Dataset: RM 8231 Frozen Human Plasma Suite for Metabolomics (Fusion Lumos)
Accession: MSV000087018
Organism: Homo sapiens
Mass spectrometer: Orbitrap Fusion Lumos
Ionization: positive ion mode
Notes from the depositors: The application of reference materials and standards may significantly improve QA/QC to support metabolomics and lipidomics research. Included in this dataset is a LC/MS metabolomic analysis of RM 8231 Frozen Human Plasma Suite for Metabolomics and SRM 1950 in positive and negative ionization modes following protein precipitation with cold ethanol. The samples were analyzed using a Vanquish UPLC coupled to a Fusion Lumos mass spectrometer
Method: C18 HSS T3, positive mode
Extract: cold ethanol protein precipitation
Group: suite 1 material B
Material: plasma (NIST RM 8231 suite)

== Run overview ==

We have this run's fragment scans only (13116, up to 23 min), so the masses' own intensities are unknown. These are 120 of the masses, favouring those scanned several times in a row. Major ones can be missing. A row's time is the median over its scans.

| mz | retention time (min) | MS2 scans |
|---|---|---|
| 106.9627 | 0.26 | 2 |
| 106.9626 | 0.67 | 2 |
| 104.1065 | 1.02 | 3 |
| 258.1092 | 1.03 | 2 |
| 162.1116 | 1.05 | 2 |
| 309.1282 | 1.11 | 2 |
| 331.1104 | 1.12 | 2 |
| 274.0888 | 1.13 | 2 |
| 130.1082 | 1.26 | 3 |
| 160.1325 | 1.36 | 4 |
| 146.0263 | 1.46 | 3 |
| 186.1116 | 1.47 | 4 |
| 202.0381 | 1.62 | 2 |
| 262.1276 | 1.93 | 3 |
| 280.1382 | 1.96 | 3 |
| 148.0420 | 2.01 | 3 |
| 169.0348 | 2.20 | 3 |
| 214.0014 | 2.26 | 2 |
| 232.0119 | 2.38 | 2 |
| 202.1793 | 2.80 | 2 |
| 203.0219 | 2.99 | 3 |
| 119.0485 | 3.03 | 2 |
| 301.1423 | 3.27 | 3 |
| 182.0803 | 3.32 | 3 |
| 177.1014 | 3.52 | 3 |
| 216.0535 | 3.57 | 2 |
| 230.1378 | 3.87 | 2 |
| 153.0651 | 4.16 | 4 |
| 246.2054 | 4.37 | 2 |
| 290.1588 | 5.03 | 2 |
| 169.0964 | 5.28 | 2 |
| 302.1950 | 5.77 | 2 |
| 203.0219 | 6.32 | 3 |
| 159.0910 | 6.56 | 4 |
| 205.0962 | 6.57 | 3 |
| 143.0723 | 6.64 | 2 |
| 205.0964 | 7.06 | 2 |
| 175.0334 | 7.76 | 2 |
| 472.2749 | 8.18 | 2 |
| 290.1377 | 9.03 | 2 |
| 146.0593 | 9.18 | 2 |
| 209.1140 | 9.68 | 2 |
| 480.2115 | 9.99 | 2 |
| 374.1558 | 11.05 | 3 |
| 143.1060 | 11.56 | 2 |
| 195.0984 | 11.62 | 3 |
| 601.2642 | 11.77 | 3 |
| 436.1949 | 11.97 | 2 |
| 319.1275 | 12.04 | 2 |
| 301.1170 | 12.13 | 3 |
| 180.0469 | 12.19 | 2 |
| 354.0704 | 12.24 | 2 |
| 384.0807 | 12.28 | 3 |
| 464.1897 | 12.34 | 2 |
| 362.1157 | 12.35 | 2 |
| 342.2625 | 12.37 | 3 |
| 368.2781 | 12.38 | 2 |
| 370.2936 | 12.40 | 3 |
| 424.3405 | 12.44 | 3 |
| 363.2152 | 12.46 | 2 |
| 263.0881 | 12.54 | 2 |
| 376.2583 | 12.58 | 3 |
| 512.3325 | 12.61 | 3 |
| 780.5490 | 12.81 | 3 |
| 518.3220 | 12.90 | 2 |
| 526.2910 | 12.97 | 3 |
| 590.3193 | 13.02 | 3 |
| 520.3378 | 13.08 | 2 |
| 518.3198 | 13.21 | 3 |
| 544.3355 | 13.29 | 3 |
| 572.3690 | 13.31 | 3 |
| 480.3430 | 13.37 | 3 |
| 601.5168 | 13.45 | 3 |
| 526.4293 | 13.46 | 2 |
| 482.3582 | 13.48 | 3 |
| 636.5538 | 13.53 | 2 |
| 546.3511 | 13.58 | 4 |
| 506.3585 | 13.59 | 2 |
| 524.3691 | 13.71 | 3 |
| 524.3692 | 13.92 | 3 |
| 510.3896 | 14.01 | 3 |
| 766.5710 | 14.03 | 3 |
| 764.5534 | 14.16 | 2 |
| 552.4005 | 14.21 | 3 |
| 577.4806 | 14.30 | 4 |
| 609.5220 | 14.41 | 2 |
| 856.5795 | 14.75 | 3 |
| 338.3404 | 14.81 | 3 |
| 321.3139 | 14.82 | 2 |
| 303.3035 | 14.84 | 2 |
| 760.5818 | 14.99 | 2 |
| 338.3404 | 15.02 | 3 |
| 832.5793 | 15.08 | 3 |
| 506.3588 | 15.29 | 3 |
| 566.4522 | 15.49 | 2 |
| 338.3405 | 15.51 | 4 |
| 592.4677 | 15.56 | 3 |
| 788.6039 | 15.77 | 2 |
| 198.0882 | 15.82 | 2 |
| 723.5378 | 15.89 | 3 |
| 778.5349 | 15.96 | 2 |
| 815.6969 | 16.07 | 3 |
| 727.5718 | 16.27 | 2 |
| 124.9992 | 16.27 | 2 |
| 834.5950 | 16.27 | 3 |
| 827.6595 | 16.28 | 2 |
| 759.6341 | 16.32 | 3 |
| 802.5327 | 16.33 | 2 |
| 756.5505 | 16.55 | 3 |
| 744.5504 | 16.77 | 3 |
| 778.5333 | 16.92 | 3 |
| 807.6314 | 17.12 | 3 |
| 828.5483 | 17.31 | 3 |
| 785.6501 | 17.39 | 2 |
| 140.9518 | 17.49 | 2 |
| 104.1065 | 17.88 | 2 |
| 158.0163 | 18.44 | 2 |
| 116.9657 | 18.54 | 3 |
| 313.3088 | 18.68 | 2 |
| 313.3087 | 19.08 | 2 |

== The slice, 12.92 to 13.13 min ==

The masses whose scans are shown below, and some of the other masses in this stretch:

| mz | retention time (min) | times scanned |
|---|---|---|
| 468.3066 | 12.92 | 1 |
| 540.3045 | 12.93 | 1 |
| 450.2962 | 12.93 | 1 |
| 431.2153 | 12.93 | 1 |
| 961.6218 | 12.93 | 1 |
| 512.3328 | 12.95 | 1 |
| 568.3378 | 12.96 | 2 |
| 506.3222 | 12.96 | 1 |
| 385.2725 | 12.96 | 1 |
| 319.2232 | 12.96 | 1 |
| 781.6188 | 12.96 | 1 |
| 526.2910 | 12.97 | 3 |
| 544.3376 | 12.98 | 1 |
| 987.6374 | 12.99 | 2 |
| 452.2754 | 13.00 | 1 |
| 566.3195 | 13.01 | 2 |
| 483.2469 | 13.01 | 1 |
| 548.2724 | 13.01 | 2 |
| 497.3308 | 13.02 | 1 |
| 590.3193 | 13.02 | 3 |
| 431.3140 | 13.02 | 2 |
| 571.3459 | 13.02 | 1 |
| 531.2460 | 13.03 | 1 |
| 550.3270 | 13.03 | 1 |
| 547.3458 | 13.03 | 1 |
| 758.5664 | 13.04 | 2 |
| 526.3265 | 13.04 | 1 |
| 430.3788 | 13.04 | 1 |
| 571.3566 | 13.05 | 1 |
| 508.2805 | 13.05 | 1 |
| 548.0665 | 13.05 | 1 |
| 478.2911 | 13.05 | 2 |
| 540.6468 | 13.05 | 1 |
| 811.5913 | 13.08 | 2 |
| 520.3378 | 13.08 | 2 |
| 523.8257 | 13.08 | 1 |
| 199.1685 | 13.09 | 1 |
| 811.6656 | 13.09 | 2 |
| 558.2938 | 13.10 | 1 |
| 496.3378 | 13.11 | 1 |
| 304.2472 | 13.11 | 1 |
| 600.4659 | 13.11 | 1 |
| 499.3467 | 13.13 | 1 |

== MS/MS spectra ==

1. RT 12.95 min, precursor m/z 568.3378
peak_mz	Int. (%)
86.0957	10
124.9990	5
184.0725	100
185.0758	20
Lipid: LPC 22:6 (C30H50NO7P, [M+H]+).
Peak formulas, by exact mass:
- 184.0725 C5H15NO4P+
- 124.9990 C2H6O4P+
- 86.0957 C5H12N+

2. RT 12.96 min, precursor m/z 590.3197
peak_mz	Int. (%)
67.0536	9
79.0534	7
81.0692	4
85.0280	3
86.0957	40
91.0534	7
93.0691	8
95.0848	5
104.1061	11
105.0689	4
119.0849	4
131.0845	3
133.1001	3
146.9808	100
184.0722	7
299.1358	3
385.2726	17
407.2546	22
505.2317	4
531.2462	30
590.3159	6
Elutes with scan 1, and together they fit one molecule, C30H50NO7P, as [M+H]+ there and [M+Na]+ here. A weak lead: LPC 22:6, C30H50NO7P, [M+Na]+. (p = 0.60).
Peak formulas, by exact mass:
- 590.3159 C30H50NNaO7P+ (precursor)
- 407.2546 C27H35O3+
- 385.2726 C28H35N+•
- 146.9808 C2H5NaO4P+
- 104.1061 C5H14NO+
- 95.0848 C7H11+
- 93.0691 C7H9+
- 91.0534 C7H7+
- 86.0957 C5H12N+
- 81.0692 C6H9+
- 79.0534 C6H7+
- 67.0536 C5H7+

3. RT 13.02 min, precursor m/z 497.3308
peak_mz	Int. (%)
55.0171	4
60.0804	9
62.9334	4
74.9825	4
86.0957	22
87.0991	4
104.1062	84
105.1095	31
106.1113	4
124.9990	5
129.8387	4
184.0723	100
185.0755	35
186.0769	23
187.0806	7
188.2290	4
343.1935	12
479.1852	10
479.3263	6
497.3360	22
Small ions: 104.1062 C5H14NO+, 86.0957 C5H12N+, 60.0804 C3H10N+. Formula: undetermined. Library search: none.

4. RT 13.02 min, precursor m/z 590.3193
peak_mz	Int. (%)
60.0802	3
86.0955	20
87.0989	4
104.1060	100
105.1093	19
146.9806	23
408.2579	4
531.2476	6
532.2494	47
Comes out with scan 1, and the two masses fit one molecule, C30H50NO7P, as [M+H]+ there and [M+Na]+ here. A weak lead: LPC 22:6, C30H50NO7P, [M+Na]+. (p = 0.68).
Peak formulas, by exact mass:
- 146.9806 C2H5NaO4P+
- 104.1060 C5H14NO+
- 86.0955 C5H12N+

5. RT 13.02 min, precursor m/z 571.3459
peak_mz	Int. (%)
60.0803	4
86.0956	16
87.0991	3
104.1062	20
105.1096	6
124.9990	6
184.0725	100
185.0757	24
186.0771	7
Best ion formula, uncertain: C27H53N2NaO7P+. This ion alone may not settle the call. (p = 0.64).
Peak formulas, by exact mass:
- 104.1062 C5H14NO+
- 86.0956 C5H12N+
- 60.0803 C3H10N+

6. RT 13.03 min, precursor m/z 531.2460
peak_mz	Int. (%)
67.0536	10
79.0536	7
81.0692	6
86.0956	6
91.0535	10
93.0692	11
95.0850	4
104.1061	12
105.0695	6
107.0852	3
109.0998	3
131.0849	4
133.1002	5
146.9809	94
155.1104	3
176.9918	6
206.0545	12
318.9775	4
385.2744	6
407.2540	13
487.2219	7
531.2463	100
Small ions: 105.0695 C8H9+, 104.1061 C5H14NO+, 93.0692 C7H9+, 91.0535 C7H7+, 86.0956 C5H12N+, 81.0692 C6H9+, 79.0536 C6H7+, 67.0536 C5H7+. Formula: undetermined. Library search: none.

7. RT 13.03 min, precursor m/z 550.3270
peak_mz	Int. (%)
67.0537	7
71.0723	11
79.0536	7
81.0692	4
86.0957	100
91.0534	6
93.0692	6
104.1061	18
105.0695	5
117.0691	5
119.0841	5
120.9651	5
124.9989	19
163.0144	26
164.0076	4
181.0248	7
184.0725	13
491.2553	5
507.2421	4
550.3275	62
Best ion formula, uncertain: C30H49NO6P+. (p = 0.64).
Peak formulas, by exact mass:
- 550.3275 C30H49NO6P+ (precursor)
- 184.0725 C5H15NO4P+
- 181.0248 C5H10O5P+
- 163.0144 C5H8O4P+
- 124.9989 C2H6O4P+
- 119.0841 C9H11+
- 117.0691 C9H9+
- 105.0695 C8H9+
- 104.1061 C5H14NO+
- 93.0692 C7H9+
- 91.0534 C7H7+
- 86.0957 C5H12N+
- 81.0692 C6H9+
- 79.0536 C6H7+
- 67.0537 C5H7+
Chance of each structure for C30H49NO6P [M]+:
- CCC=CCC=CCC=CCC=CCC=CCC=CCCC(=O)OCC1COP(=O)(OCC[N+](C)(C)C)O1 (in silico) 9%
- other 91%

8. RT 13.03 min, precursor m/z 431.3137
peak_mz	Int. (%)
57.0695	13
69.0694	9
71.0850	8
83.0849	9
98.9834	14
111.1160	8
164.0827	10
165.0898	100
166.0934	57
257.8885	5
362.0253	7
Small ions: 111.1160 C8H15+, 83.0849 C6H11+, 71.0850 C5H11+, 69.0694 C5H9+, 57.0695 C4H9+. Formula: undetermined. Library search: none.

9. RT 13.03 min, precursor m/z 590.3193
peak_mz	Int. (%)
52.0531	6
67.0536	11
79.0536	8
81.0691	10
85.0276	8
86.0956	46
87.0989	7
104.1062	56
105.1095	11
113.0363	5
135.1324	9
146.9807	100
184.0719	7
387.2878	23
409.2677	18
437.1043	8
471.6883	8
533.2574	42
Comes out with scan 1, and the two masses fit one molecule, C30H50NO7P, as [M+H]+ there and [M+Na]+ here. A weak lead: LPC 22:6, C30H50NO7P, [M+Na]+. (p = 0.59).
Peak formulas, by exact mass:
- 387.2878 C25H39O3+
- 146.9807 C2H5NaO4P+
- 104.1062 C5H14NO+
- 86.0956 C5H12N+
- 85.0276 C4H5O2+
- 81.0691 C6H9+
- 79.0536 C6H7+
- 67.0536 C5H7+

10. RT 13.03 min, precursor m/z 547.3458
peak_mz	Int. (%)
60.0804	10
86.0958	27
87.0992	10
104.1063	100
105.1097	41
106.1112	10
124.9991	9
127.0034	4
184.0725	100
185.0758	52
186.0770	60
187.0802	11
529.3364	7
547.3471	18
Best ion formula, uncertain: C25H53N2NaO7P+. This ion alone may not settle the call. (p = 0.77).
Peak formulas, by exact mass:
- 547.3471 C25H53N2NaO7P+ (precursor)
- 104.1063 C5H14NO+
- 86.0958 C5H12N+
- 60.0804 C3H10N+

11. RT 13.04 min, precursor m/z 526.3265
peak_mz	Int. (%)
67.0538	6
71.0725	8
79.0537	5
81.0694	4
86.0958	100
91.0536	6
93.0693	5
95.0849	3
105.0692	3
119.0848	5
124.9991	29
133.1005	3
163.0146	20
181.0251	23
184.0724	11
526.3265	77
Small ions: 91.0536 C7H7+, 86.0958 C5H12N+, 67.0538 C5H7+. Formula candidates: C28H49NO6P+ 0.24. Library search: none.

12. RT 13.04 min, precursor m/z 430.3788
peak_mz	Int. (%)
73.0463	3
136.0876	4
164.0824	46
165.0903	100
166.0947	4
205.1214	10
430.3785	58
Small ions: 165.0903 C10H13O2+. Formula candidates: C25H53NO2P+ 0.10. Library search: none.

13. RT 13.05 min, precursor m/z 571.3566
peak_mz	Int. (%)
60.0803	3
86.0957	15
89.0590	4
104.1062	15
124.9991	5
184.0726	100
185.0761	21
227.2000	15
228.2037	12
[M+H]+ of LPC 22:5, C30H52NO7P. The selected precursor is its M+1 isotope peak. (p = 0.90)

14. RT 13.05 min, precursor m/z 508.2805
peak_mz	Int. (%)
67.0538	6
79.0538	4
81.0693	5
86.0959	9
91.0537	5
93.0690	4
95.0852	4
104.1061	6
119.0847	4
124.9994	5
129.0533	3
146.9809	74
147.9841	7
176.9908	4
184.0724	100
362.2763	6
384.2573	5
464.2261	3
Best ion formula, uncertain: C27H43NO6P+. This ion alone may not settle the call. (p = 0.77).
Peak formulas, by exact mass:
- 184.0724 C5H15NO4P+
- 124.9994 C2H6O4P+
- 104.1061 C5H14NO+
- 95.0852 C7H11+
- 91.0537 C7H7+
- 86.0959 C5H12N+
- 81.0693 C6H9+
- 67.0538 C5H7+

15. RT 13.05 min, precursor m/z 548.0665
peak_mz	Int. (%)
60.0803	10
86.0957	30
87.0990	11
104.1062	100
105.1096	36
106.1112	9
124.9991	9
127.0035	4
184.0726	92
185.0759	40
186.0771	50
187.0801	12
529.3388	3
Small ions: 104.1062 C5H14NO+, 86.0957 C5H12N+, 60.0803 C3H10N+. Formula: undetermined. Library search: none.

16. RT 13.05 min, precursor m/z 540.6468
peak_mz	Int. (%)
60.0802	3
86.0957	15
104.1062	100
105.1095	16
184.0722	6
Small ions: 104.1062 C5H14NO+, 86.0957 C5H12N+. Formula: undetermined. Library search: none.

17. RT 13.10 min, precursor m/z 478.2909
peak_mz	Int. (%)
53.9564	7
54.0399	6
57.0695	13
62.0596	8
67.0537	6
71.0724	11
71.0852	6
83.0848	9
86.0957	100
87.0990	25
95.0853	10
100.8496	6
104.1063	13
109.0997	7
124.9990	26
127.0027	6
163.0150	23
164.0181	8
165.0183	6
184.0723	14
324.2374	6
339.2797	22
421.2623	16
Best ion formula, uncertain: C23H45NO7P+. (p = 0.74). Likely class: Glycerophospholipids.
Peak formulas, by exact mass:
- 184.0723 C5H15NO4P+
- 163.0150 C5H8O4P+
- 124.9990 C2H6O4P+
- 109.0997 C8H13+
- 104.1063 C5H14NO+
- 95.0853 C7H11+
- 86.0957 C5H12N+
- 83.0848 C6H11+
- 71.0852 C5H11+
- 67.0537 C5H7+
- 62.0596 C2H8NO+
- 57.0695 C4H9+

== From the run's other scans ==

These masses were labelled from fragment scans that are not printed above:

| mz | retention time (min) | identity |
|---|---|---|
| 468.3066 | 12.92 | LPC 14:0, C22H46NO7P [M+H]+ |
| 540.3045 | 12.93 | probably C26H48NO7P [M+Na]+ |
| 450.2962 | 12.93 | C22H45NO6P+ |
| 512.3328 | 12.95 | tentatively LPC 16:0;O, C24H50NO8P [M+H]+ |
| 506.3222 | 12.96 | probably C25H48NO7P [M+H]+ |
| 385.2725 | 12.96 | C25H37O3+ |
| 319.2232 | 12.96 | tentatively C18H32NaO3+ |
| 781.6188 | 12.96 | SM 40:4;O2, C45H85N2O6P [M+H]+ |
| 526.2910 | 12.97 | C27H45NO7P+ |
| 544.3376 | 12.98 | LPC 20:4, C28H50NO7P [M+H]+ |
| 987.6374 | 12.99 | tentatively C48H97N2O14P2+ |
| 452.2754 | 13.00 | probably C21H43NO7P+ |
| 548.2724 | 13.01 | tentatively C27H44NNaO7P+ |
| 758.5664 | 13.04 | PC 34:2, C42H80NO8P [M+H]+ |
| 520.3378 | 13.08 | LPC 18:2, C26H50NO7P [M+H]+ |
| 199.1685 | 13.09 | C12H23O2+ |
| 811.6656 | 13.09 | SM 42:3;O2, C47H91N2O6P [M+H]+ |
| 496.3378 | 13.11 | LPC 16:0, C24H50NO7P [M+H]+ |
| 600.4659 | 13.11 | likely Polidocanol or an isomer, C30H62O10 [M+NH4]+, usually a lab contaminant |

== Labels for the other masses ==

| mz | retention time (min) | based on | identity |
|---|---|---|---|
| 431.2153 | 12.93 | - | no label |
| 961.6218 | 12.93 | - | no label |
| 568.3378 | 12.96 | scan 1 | LPC 22:6, C30H50NO7P [M+H]+ |
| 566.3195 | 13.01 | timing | probably [M+Na]+ of the molecule that gives 544.3376 (LPC 20:4) |
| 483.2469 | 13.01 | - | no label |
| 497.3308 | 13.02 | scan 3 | no label |
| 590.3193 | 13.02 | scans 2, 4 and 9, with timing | probably [M+Na]+ of the molecule that gives 568.3378 (LPC 22:6) |
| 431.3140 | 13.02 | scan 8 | no label |
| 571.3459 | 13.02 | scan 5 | tentatively C27H53N2NaO7P+ |
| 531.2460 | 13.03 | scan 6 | no label |
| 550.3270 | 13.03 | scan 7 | tentatively C30H49NO6P+ |
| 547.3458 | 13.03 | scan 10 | tentatively C25H53N2NaO7P+ |
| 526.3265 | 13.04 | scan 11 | no label |
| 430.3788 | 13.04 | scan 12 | no label |
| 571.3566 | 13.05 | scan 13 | perhaps an isotope peak of C30H53NO7P+ |
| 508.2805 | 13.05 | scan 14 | tentatively C27H43NO6P+ |
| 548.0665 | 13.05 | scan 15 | no label |
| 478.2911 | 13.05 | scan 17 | tentatively C23H45NO7P+ |
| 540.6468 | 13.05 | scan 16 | no label |
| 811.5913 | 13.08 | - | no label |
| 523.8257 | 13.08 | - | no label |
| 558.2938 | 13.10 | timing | probably [M+K]+ of the molecule that gives 520.3378 (LPC 18:2) |
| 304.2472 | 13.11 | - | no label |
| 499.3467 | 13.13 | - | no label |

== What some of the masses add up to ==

- At 12.96 min, 2 masses probably come from one molecule, LPC 22:6 (C30H50NO7P): 568.3378 [M+H]+ and 590.3193 [M+Na]+.
- At 12.98 min, 2 masses probably come from one molecule, LPC 20:4 (C28H50NO7P): 544.3376 [M+H]+ and 566.3195 [M+Na]+.
- At 13.08 min, 2 masses probably come from one molecule, LPC 18:2 (C26H50NO7P): 520.3378 [M+H]+ and 558.2938 [M+K]+.